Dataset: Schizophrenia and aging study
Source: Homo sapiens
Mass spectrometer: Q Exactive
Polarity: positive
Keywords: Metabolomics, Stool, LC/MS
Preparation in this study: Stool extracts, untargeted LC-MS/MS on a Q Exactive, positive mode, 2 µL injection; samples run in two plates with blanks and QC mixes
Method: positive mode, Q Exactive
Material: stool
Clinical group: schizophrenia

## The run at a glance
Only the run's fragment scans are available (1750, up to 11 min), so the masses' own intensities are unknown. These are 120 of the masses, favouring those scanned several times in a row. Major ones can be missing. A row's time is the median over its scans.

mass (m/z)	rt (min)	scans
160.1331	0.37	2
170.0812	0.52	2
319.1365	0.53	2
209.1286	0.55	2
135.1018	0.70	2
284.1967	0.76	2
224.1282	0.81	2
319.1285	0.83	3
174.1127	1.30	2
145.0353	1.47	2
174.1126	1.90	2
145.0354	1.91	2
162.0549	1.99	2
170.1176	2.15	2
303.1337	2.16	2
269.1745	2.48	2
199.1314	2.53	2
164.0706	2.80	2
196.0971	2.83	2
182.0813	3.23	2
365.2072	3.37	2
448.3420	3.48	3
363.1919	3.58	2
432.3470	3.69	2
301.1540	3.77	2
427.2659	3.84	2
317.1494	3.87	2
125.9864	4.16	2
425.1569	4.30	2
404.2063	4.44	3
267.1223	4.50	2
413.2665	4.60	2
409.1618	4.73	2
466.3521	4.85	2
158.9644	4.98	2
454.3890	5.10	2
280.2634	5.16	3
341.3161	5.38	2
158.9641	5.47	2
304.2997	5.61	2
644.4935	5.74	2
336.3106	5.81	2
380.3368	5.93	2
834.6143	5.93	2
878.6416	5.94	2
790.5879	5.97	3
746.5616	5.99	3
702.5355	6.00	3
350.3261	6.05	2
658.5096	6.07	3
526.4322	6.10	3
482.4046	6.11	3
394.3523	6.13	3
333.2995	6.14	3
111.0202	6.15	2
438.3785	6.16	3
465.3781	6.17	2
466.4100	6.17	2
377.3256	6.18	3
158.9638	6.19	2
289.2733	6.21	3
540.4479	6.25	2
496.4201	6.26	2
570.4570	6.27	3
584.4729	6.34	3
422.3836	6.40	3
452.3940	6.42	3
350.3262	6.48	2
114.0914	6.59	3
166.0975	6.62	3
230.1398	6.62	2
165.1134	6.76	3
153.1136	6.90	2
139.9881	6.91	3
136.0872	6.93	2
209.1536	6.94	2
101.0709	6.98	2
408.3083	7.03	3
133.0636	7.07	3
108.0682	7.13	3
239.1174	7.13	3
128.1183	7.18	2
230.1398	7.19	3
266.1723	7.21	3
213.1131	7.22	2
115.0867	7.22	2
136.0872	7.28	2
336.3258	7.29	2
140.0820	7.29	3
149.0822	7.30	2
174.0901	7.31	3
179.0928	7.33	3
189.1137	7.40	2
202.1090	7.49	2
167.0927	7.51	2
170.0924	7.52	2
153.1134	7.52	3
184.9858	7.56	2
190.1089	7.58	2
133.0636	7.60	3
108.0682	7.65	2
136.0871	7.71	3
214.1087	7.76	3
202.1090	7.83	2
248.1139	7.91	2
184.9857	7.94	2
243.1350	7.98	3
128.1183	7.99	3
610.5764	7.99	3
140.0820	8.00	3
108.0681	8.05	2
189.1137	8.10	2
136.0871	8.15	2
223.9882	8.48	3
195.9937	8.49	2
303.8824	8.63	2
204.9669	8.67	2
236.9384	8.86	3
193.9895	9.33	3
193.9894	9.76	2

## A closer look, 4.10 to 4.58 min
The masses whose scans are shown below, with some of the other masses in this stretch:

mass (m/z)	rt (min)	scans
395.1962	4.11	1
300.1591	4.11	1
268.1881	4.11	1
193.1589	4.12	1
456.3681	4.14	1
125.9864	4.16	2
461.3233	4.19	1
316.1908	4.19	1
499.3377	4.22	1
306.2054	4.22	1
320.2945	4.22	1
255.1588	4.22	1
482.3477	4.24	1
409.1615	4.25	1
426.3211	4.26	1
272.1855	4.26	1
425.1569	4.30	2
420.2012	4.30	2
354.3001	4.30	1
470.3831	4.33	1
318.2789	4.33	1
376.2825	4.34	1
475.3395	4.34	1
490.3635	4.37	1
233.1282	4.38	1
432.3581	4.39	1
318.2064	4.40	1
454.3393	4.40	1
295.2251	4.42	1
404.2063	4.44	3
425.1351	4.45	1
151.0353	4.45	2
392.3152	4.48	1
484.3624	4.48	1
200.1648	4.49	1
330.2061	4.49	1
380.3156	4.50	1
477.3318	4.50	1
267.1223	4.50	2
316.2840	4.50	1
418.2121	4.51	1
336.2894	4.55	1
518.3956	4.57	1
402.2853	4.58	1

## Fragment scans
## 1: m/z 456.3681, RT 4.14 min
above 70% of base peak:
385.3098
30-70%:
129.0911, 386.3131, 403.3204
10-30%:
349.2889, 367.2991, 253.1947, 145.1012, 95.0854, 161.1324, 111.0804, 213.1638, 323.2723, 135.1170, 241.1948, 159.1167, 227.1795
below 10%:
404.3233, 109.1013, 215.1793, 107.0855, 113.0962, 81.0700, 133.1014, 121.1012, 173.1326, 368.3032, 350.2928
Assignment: [M+NH4]+ of C26H46O5; a weak lead is CC(O)C(O)CCC(C)C1CCC2C3C(O)CC4CC(O)CCC4(C)C3CC(O)C12C or something close to it. Likely class: Steroids and steroid derivatives.
Annotated peaks: 403.3204 C26H43O3+ | 385.3098 C26H41O2+ | 367.2991 C26H39O+ | 323.2723 C24H35+ | 241.1948 C18H25+ | 227.1795 C17H23+ | 215.1793 C16H23+ | 213.1638 C16H21+ | 173.1326 C13H17+ | 161.1324 C12H17+ | 159.1167 C12H15+ | 145.1012 C11H13+ | 135.1170 C10H15+ | 133.1014 C10H13+ | 129.0911 C7H13O2+ | 121.1012 C9H13+ | 113.0962 C7H13O+ | 111.0804 C7H11O+ | 109.1013 C8H13+ | 107.0855 C8H11+ | 95.0854 C7H11+ | 81.0700 C6H9+
Ranked candidates for C26H46O5 [M+NH4]+: CC(O)C(O)CCC(C)C1CCC2C3C(O)CC4CC(O)CCC4(C)C3CC(O)C12C, p=0.22 | CC(CCC(O)CCO)C1CCC2C3C(O)CC4CC(O)CCC4(C)C3CC(O)C12C, p=0.13 | none of these, p=0.65

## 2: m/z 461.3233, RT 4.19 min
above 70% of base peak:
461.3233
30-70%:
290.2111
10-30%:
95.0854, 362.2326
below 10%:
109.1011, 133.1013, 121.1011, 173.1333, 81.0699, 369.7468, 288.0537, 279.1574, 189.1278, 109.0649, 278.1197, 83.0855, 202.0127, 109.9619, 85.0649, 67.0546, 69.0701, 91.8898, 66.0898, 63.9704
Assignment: Comes out with scan 1, and the two masses fit one molecule, C26H46O5, as [M+NH4]+ there and [M+Na]+ here. So this ion is probably C26H46NaO5+.
Annotated peaks: 461.3233 C26H46NaO5+ (precursor) | 279.1574 C14H24NaO4+ | 189.1278 C13H17O+ | 173.1333 C13H17+ | 133.1013 C10H13+ | 121.1011 C9H13+ | 109.1011 C8H13+ | 109.0649 C7H9O+ | 95.0854 C7H11+ | 85.0649 C5H9O+ | 83.0855 C6H11+ | 81.0699 C6H9+ | 69.0701 C5H9+ | 67.0546 C5H7+

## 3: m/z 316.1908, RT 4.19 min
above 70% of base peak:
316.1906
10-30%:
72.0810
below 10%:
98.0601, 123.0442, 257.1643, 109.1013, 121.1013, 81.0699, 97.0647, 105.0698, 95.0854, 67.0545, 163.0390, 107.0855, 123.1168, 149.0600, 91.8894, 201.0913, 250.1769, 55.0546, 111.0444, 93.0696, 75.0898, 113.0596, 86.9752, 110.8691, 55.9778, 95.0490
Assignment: Tentative composition C19H26NO3+.
Annotated peaks: 316.1906 C19H26NO3+ (precursor) | 201.0913 C13H13O2+ | 163.0390 C9H7O3+ | 149.0600 C9H9O2+ | 123.1168 C9H15+ | 123.0442 C7H7O2+ | 121.1013 C9H13+ | 113.0596 C6H9O2+ | 111.0444 C6H7O2+ | 109.1013 C8H13+ | 107.0855 C8H11+ | 105.0698 C8H9+ | 98.0601 C5H8NO+ | 97.0647 C6H9O+ | 95.0854 C7H11+ | 95.0490 C6H7O+ | 93.0696 C7H9+ | 81.0699 C6H9+ | 72.0810 C4H10N+ | 67.0545 C5H7+ | 55.0546 C4H7+

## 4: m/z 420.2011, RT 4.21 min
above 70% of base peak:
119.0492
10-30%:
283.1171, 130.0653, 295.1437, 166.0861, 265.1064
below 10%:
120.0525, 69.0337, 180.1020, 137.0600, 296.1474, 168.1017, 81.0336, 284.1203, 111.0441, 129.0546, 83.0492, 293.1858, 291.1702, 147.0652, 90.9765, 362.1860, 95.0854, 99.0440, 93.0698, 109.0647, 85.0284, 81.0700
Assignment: The ion is C22H30NO7+. Likely class: Benzene and substituted derivatives.
Annotated peaks: 283.1171 C14H19O6+ | 265.1064 C14H17O5+ | 180.1020 C10H14NO2+ | 168.1017 C9H14NO2+ | 166.0861 C9H12NO2+ | 137.0600 C8H9O2+ | 129.0546 C6H9O3+ | 119.0492 C8H7O+ | 111.0441 C6H7O2+ | 81.0336 C5H5O+ | 69.0337 C4H5O+

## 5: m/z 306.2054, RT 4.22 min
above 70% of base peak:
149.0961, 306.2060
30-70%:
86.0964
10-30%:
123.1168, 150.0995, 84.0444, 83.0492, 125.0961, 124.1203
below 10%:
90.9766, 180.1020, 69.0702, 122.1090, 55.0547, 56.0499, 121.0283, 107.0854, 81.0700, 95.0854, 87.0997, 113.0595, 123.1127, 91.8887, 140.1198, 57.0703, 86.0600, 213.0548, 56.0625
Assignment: Ion C18H28NO3+, likely [M+H]+ of C18H27NO3; structure open. This scan alone may not settle the call.
Annotated peaks: 306.2060 C18H28NO3+ (precursor) | 180.1020 C10H14NO2+ | 149.0961 C10H13O+ | 125.0961 C8H13O+ | 123.1168 C9H15+ | 121.0283 C7H5O2+ | 107.0854 C8H11+ | 95.0854 C7H11+ | 86.0964 C5H12N+ | 84.0444 C4H6NO+ | 83.0492 C5H7O+ | 81.0700 C6H9+ | 69.0702 C5H9+ | 56.0499 C3H6N+ | 55.0547 C4H7+
Ranked candidates for C18H27NO3 [M+H]+: O=C(CCCCCCc1ccc(O)c(O)c1)N1CCCCC1 (in silico), p=0.16 | none of these, p=0.84

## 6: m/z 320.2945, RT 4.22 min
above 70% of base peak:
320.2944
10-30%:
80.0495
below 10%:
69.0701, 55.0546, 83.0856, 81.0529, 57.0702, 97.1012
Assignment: Ion C21H38NO+, likely [M]+ of C21H38NO; structure open. Likely class: Pyridines and derivatives.
Annotated peaks: 320.2944 C21H38NO+ (precursor) | 83.0856 C6H11+ | 80.0495 C5H6N+ | 69.0701 C5H9+ | 55.0546 C4H7+
Ranked candidates for C21H38NO [M]+: 16-pyridin-1-ium-1-ylhexadecan-1-ol, OCCCCCCCCCCCCCCCC[n+]1ccccc1, p=0.16 | none of these, p=0.84

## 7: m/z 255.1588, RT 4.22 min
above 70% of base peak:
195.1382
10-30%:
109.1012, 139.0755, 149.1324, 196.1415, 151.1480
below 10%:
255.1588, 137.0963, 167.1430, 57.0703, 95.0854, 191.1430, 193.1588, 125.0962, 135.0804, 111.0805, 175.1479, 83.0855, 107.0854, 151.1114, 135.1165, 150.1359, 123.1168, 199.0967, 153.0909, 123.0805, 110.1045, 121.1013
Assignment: The ion is C14H23O4+.
Annotated peaks: 255.1588 C14H23O4+ (precursor) | 195.1382 C12H19O2+ | 193.1588 C13H21O+ | 191.1430 C13H19O+ | 167.1430 C11H19O+ | 151.1480 C11H19+ | 149.1324 C11H17+ | 139.0755 C8H11O2+ | 137.0963 C9H13O+ | 125.0962 C8H13O+ | 109.1012 C8H13+ | 95.0854 C7H11+ | 57.0703 C4H9+

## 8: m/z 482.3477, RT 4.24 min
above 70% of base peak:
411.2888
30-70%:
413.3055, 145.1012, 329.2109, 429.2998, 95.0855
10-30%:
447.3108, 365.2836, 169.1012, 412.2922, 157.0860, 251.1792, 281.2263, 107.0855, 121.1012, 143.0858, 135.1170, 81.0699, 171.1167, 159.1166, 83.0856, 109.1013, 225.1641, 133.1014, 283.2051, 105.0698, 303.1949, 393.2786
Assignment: Ion C27H48NO6+, likely [M+NH4]+ of C27H44O6; structure open. Likely class: Steroids and steroid derivatives.
Annotated peaks: 447.3108 C27H43O5+ | 429.2998 C27H41O4+ | 411.2888 C27H39O3+ | 393.2786 C27H37O2+ | 365.2836 C26H37O+ | 251.1792 C19H23+ | 225.1641 C17H21+ | 171.1167 C13H15+ | 169.1012 C13H13+ | 159.1166 C12H15+ | 157.0860 C8H13O3+ | 145.1012 C11H13+ | 143.0858 C11H11+ | 135.1170 C10H15+ | 133.1014 C10H13+ | 121.1012 C9H13+ | 109.1013 C8H13+ | 107.0855 C8H11+ | 105.0698 C8H9+ | 95.0855 C7H11+ | 83.0856 C6H11+ | 81.0699 C6H9+

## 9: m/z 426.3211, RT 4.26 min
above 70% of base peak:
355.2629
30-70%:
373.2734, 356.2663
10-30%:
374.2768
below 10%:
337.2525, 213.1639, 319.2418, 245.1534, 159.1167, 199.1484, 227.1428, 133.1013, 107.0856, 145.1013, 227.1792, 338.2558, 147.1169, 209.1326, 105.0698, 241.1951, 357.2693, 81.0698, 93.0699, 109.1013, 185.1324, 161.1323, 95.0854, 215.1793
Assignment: Level 2: cholic acid | C24H40O5 | [M+NH4]+ | C12(C)CCC(O)CC1CC(O)C1C2CC(O)C2(C)C(C(C)CCC(=O)O)CCC12. Compound class: Lipids and lipid-like molecules > Steroids and steroid derivatives.
Annotated peaks: 373.2734 C24H37O3+ | 355.2629 C24H35O2+ | 337.2525 C24H33O+ | 227.1792 C17H23+ | 227.1428 C16H19O+ | 213.1639 C16H21+ | 209.1326 C16H17+ | 199.1484 C15H19+ | 185.1324 C14H17+ | 161.1323 C12H17+ | 159.1167 C12H15+ | 147.1169 C11H15+ | 145.1013 C11H13+ | 133.1013 C10H13+ | 107.0856 C8H11+ | 105.0698 C8H9+ | 95.0854 C7H11+ | 93.0699 C7H9+ | 81.0698 C6H9+

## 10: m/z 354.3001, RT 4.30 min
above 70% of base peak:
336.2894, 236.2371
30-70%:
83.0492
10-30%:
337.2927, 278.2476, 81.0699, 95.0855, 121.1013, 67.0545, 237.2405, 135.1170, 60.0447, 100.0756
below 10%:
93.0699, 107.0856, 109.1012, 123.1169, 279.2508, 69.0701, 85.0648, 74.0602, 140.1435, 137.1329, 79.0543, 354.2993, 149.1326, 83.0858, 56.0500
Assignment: Ion C21H40NO3+, likely [M+H]+ of C21H39NO3; structure open.
Annotated peaks: 354.2993 C21H40NO3+ (precursor) | 336.2894 C21H38NO2+ | 278.2476 C18H32NO+ | 236.2371 C16H30N+ | 149.1326 C11H17+ | 140.1435 C9H18N+ | 137.1329 C10H17+ | 135.1170 C10H15+ | 123.1169 C9H15+ | 121.1013 C9H13+ | 109.1012 C8H13+ | 107.0856 C8H11+ | 100.0756 C5H10NO+ | 95.0855 C7H11+ | 93.0699 C7H9+ | 85.0648 C5H9O+ | 83.0492 C5H7O+ | 81.0699 C6H9+ | 79.0543 C6H7+ | 74.0602 C3H8NO+ | 69.0701 C5H9+ | 67.0545 C5H7+ | 60.0447 C2H6NO+

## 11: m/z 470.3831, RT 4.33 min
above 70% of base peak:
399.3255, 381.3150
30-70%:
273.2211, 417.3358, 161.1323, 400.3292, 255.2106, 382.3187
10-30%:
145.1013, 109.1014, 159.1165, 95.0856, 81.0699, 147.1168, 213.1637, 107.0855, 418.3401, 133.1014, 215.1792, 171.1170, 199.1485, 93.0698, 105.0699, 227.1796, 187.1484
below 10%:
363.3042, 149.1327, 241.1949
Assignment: Ion C27H52NO5+, likely [M+NH4]+ of C27H48O5; structure open. Likely class: Steroids and steroid derivatives.
Annotated peaks: 417.3358 C27H45O3+ | 399.3255 C27H43O2+ | 381.3150 C27H41O+ | 255.2106 C19H27+ | 241.1949 C18H25+ | 227.1796 C17H23+ | 215.1792 C16H23+ | 213.1637 C16H21+ | 199.1485 C15H19+ | 187.1484 C14H19+ | 171.1170 C13H15+ | 161.1323 C12H17+ | 159.1165 C12H15+ | 149.1327 C11H17+ | 147.1168 C11H15+ | 145.1013 C11H13+ | 133.1014 C10H13+ | 109.1014 C8H13+ | 107.0855 C8H11+ | 105.0699 C8H9+ | 95.0856 C7H11+ | 93.0698 C7H9+ | 81.0699 C6H9+
Ranked candidates for C27H48O5 [M+NH4]+: 5beta-Bufol, CC(CCCC(C)(O)CO)C1CCC2C3C(O)CC4CC(O)CCC4(C)C3CC(O)C12C, p=0.14 | 5b-Cholestane-3a,7a,12a,24,25-pentol, CC(CCC(O)C(C)(C)O)C1CCC2C3C(O)CC4CC(O)CCC4(C)C3CC(O)C12C, p=0.08 | 5b-Cholestane-3a,7a,12a,23R,25-pentol, CC(CC(O)CC(C)(C)O)C1CCC2C3C(O)CC4CC(O)CCC4(C)C3CC(O)C12C, p=0.05 | 5beta-cholestane-3alpha,7alpha,12alpha,24,26-pentol, CC(CO)C(O)CCC(C)C1CCC2C3C(O)CC4CC(O)CCC4(C)C3CC(O)C12C, p=0.04 | none of these, p=0.69

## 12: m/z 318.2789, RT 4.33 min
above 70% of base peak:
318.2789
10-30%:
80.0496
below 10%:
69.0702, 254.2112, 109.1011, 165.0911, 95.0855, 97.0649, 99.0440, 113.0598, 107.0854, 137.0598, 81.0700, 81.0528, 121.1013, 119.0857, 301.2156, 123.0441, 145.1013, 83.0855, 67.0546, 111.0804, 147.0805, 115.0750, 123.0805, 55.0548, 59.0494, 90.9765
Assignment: Comes out with scan 10, and the two masses fit one molecule, C21H39NO3, as [M+H]+ there and [M+H-2H2O]+ here. That would make the ion C21H36NO+.
Annotated peaks: 318.2789 C21H36NO+ (precursor) | 147.0805 C10H11O+ | 145.1013 C11H13+ | 123.0805 C8H11O+ | 121.1013 C9H13+ | 119.0857 C9H11+ | 111.0804 C7H11O+ | 109.1011 C8H13+ | 107.0854 C8H11+ | 97.0649 C6H9O+ | 95.0855 C7H11+ | 83.0855 C6H11+ | 81.0700 C6H9+ | 80.0496 C5H6N+ | 69.0702 C5H9+ | 67.0546 C5H7+ | 59.0494 C3H7O+ | 55.0548 C4H7+
Ranked candidates for C21H36NO [M]+: 16-pyridin-1-ium-1-ylhexadecanal, O=CCCCCCCCCCCCCCCC[n+]1ccccc1, p=0.06 | CC(=O)CCCCCCCCCCCCCC[n+]1ccccc1 (in silico), p=0.05 | none of these, p=0.89

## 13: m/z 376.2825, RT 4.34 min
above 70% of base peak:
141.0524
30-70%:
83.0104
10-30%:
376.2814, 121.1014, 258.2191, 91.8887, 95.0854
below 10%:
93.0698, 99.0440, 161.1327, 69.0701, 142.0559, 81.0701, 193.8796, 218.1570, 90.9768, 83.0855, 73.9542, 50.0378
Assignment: Appears at about the same time as scan 10, and the two masses fit one molecule, C21H39NO3, as [M+H]+ there and [M+Na]+ here. That would make the ion C21H39NNaO3+.
Annotated peaks: 376.2814 C21H39NNaO3+ (precursor) | 258.2191 C16H29NNa+ | 161.1327 C12H17+ | 141.0524 C5H10NaO3+ | 121.1014 C9H13+ | 99.0440 C5H7O2+ | 95.0854 C7H11+ | 93.0698 C7H9+ | 83.0855 C6H11+ | 83.0104 C2H4NaO2+ | 81.0701 C6H9+ | 69.0701 C5H9+

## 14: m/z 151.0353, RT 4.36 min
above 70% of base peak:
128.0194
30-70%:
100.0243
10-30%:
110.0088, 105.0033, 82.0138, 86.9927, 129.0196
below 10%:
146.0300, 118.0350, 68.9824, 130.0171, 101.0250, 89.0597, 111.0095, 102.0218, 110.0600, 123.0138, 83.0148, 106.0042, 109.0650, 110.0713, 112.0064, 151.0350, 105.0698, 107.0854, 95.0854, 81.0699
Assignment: Likely magnesium adduct ion: MgC5H7N2O2+.

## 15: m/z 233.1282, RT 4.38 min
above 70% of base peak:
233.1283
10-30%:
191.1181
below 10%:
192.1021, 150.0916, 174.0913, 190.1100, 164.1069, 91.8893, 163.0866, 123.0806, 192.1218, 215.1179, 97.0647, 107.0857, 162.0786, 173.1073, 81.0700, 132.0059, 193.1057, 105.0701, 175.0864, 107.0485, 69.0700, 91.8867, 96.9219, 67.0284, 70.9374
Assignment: The ion is C13H17N2O2+.
Annotated peaks: 233.1283 C13H17N2O2+ (precursor) | 215.1179 C13H15N2O+ | 192.1021 C11H14NO2+ | 191.1181 C11H15N2O+ | 190.1100 C11H14N2O+• | 175.0864 C10H11N2O+ | 174.0913 C11H12NO+ | 173.1073 C11H13N2+ | 164.1069 C10H14NO+ | 163.0866 C9H11N2O+ | 150.0916 C9H12NO+ | 123.0806 C8H11O+ | 107.0857 C8H11+ | 107.0485 C7H7O+ | 105.0701 C8H9+ | 97.0647 C6H9O+ | 81.0700 C6H9+ | 69.0700 C5H9+ | 67.0284 C3H3N2+

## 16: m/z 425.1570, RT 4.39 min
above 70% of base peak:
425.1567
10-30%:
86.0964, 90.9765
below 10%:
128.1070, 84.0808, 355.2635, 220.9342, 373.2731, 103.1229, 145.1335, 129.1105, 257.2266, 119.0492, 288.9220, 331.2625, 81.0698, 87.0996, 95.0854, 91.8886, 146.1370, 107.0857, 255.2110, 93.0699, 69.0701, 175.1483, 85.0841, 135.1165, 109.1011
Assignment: Fragments with one fitting formula: 145.1335 C7H17N2O+, 135.1165 C10H15+, 128.1070 C7H14NO+, 109.1011 C8H13+, 107.0857 C8H11+, 103.1229 C5H15N2+, 95.0854 C7H11+, 93.0699 C7H9+, 86.0964 C5H12N+, 84.0808 C5H10N+, 81.0698 C6H9+, 69.0701 C5H9+. No formula scored well. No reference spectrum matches.

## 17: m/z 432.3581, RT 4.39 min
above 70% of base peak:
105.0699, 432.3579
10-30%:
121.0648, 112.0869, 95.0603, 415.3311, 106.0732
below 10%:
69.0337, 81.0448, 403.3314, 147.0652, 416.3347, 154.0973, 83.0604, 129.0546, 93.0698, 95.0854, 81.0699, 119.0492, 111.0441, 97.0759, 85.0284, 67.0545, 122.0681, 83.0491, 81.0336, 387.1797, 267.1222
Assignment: Tentative composition C26H46N3O2+.
Annotated peaks: 432.3579 C26H46N3O2+ (precursor) | 415.3311 C26H43N2O2+ | 403.3314 C25H43N2O2+ | 154.0973 C7H12N3O+ | 121.0648 C8H9O+ | 112.0869 C5H10N3+ | 105.0699 C8H9+ | 95.0603 C5H7N2+ | 83.0604 C4H7N2+ | 81.0448 C4H5N2+ | 69.0337 C4H5O+

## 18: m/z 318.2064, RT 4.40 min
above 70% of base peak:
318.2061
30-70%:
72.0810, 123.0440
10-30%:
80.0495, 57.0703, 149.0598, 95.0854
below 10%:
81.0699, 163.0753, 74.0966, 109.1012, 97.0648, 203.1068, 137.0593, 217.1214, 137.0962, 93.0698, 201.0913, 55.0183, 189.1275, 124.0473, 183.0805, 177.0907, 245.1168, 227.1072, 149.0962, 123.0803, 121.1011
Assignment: The ion is C19H28NO3+.
Annotated peaks: 318.2061 C19H28NO3+ (precursor) | 245.1168 C15H17O3+ | 217.1214 C14H17O2+ | 203.1068 C13H15O2+ | 201.0913 C13H13O2+ | 189.1275 C13H17O+ | 177.0907 C11H13O2+ | 163.0753 C10H11O2+ | 149.0962 C10H13O+ | 149.0598 C9H9O2+ | 137.0962 C9H13O+ | 137.0593 C8H9O2+ | 123.0803 C8H11O+ | 123.0440 C7H7O2+ | 121.1011 C9H13+ | 109.1012 C8H13+ | 97.0648 C6H9O+ | 95.0854 C7H11+ | 93.0698 C7H9+ | 81.0699 C6H9+ | 80.0495 C5H6N+ | 74.0966 C4H12N+ | 72.0810 C4H10N+ | 57.0703 C4H9+ | 55.0183 C3H3O+

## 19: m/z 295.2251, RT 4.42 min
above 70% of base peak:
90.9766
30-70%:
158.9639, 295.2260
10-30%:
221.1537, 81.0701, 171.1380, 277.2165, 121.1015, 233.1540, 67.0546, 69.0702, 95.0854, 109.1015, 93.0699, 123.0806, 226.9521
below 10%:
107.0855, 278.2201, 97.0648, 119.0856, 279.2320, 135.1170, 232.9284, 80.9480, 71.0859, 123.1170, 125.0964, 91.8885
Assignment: Fragments with one fitting formula: 171.1380 C10H19O2+, 135.1170 C10H15+, 123.1170 C9H15+, 123.0806 C8H11O+, 121.1015 C9H13+, 119.0856 C9H11+, 109.1015 C8H13+, 107.0855 C8H11+, 97.0648 C6H9O+, 95.0854 C7H11+, 93.0699 C7H9+, 81.0701 C6H9+, 71.0859 C5H11+, 69.0702 C5H9+, 67.0546 C5H7+. No formula scored well. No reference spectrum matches.

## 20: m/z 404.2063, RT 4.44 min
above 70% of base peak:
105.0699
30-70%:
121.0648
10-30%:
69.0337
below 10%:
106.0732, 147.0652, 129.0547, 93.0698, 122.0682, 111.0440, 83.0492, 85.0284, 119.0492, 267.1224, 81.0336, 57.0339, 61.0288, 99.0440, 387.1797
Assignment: Ion C22H30NO6+, likely [M+NH4]+ of C22H26O6; structure open.
Annotated peaks: 147.0652 C6H11O4+ | 129.0547 C6H9O3+ | 121.0648 C8H9O+ | 105.0699 C8H9+ | 93.0698 C7H9+ | 69.0337 C4H5O+
Ranked candidates for C22H26O6 [M+NH4]+: Cc1ccc(C2OC3COC(c4ccc(C)cc4)OC3C(C(O)CO)O2)cc1, p=0.47 | Cc1ccc(C2OCC(C(O)C(O)C3COC(c4ccc(C)cc4)O3)O2)cc1, p=0.09 | Cc1ccccc1C1OC2COC(c3ccccc3C)OC2C(C(O)CO)O1, p=0.04 | Cc1ccc(C2OCC(C3OC(c4ccc(C)cc4)OC3C(O)CO)O2)cc1, p=0.03 | none of these, p=0.37

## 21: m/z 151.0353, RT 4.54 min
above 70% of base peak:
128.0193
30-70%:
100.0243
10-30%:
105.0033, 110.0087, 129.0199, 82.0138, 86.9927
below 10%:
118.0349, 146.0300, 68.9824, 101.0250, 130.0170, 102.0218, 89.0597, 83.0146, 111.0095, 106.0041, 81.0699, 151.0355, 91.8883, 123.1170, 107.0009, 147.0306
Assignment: Likely magnesium adduct ion: MgC5H7N2O2+.

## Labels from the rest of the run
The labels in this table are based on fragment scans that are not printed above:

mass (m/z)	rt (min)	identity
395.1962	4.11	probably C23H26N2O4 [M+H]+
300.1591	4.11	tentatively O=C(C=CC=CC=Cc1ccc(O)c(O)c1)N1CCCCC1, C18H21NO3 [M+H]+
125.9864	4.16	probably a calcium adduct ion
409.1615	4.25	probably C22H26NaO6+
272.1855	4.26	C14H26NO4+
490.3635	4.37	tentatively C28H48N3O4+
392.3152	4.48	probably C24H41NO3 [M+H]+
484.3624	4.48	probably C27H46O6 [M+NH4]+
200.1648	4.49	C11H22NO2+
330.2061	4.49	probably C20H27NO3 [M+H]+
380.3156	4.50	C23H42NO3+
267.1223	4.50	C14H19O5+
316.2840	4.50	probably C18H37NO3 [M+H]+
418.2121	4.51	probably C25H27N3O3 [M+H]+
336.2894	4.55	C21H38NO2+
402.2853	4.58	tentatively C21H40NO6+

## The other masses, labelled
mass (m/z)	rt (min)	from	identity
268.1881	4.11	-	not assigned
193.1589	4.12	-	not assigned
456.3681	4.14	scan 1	tentatively CC(O)C(O)CCC(C)C1CCC2C3C(O)CC4CC(O)CCC4(C)C3CC(O)C12C or an isomer, C26H46O5 [M+NH4]+
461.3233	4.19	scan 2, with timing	probably [M+Na]+ of the molecule that gives 456.3681 (C26H46O5)
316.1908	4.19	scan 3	tentatively C19H26NO3+
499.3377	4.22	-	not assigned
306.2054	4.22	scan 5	probably C18H27NO3 [M+H]+
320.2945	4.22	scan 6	probably C21H38NO [M]+
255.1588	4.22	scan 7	C14H23O4+
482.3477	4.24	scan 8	probably C27H44O6 [M+NH4]+
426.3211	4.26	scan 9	putatively cholic acid, C24H40O5 [M+NH4]+
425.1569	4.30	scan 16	not assigned
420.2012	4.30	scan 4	C22H30NO7+
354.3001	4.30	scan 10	probably C21H39NO3 [M+H]+
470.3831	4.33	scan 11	probably C27H48O5 [M+NH4]+
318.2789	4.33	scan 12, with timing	probably [M+H-2H2O]+ of the molecule that gives 354.3001 (C21H39NO3)
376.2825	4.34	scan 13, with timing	probably [M+Na]+ of the molecule that gives 354.3001 (C21H39NO3)
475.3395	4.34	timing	probably [M+Na]+ of the molecule that gives 470.3831 (C27H48O5)
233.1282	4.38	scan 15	C13H17N2O2+
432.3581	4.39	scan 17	tentatively C26H46N3O2+
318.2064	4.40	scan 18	C19H28NO3+
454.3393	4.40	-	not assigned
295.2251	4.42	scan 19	not assigned
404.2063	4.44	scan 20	probably C22H26O6 [M+NH4]+
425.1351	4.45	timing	probably [M+K]+ of the molecule that gives 404.2063 (C22H26O6)
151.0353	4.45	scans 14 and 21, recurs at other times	probably a magnesium adduct ion (perhaps background, or a peak's tail)
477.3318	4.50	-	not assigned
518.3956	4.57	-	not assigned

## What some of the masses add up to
- At 4.14 min, 2 masses probably come from one molecule, tentatively CC(O)C(O)CCC(C)C1CCC2C3C(O)CC4CC(O)CCC4(C)C3CC(O)C12C or an isomer (C26H46O5): 456.3681 [M+NH4]+ and 461.3233 [M+Na]+.
- At 4.30 min, 3 masses probably come from one molecule, C21H39NO3: 354.3001 [M+H]+, 376.2825 [M+Na]+ and 318.2789 [M+H-2H2O]+.
- At 4.33 min, 2 masses probably come from one molecule, C27H48O5: 470.3831 [M+NH4]+ and 475.3395 [M+Na]+.
- At 4.44 min, 2 masses probably come from one molecule, C22H26O6: 404.2063 [M+NH4]+ and 425.1351 [M+K]+.